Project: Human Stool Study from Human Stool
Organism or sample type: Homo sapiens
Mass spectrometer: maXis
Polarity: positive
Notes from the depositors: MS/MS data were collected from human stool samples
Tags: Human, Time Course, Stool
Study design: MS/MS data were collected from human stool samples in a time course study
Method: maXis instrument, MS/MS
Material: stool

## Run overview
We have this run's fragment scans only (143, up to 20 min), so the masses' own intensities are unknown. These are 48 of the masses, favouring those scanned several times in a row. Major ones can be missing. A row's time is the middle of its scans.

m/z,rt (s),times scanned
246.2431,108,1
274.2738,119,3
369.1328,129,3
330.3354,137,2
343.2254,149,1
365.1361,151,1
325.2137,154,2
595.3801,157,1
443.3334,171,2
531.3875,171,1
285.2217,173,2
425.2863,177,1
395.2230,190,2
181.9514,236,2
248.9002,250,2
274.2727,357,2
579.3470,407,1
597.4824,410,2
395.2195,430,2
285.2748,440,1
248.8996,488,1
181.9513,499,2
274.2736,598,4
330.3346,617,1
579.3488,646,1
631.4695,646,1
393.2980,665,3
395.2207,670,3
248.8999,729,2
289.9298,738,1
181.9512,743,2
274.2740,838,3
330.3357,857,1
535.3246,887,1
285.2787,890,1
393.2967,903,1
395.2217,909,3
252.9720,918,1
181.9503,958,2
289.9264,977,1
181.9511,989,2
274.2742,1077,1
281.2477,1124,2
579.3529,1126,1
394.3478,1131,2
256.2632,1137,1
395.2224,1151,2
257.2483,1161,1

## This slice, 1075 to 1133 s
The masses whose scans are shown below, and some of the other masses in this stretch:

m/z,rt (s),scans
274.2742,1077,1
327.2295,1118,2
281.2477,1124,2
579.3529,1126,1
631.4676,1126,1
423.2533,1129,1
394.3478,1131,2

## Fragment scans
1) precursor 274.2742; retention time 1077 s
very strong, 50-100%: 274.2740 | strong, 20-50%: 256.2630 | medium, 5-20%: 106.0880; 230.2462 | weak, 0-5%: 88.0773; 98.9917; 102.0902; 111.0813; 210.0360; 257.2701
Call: Tentative composition C16H36NO2+. Confidence 0.89.
Possible structures (probability): Lauryldiethanolamine, CCCCCCCCCCCCN(CCO)CCO as [M+H]+, p=0.19; Palmitic acid, CCCCCCCCCCCCCCCC(=O)O as [M+NH4]+, p=0.12; none of these, p=0.69
Peak assignments: 274.2740 C16H36NO2+ (precursor); 256.2630 C16H34NO+ loss of H2O; 230.2462 C14H32NO+ loss of C2H4O; 111.0813 C7H11O+; 106.0880 C4H12NO2+; 102.0902 C5H12NO+; 88.0773 C4H10NO+

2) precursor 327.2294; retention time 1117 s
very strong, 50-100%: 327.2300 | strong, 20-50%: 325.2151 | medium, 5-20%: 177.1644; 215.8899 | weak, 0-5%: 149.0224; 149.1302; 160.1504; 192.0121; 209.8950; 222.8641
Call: Tentative composition C20H32NaO2+. Another ion of the same compound would help confirm this.

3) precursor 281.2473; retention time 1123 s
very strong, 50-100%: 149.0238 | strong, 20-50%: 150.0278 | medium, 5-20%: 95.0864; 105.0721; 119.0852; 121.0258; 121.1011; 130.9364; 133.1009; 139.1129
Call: Tentative composition C18H33O2+. Some main peaks are unassigned, so the spectrum may be mixed.

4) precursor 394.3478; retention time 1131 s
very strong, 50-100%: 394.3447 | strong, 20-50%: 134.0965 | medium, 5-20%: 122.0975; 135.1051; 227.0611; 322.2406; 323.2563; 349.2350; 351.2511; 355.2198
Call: Tentative composition C28H44N+. This scan alone may not settle the call.

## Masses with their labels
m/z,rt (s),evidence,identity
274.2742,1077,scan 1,tentatively C16H36NO2+
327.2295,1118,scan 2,tentatively C20H32NaO2+
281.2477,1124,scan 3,tentatively C18H33O2+ (the spectrum may be mixed)
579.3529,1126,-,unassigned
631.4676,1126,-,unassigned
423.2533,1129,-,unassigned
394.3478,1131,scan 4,tentatively C28H44N+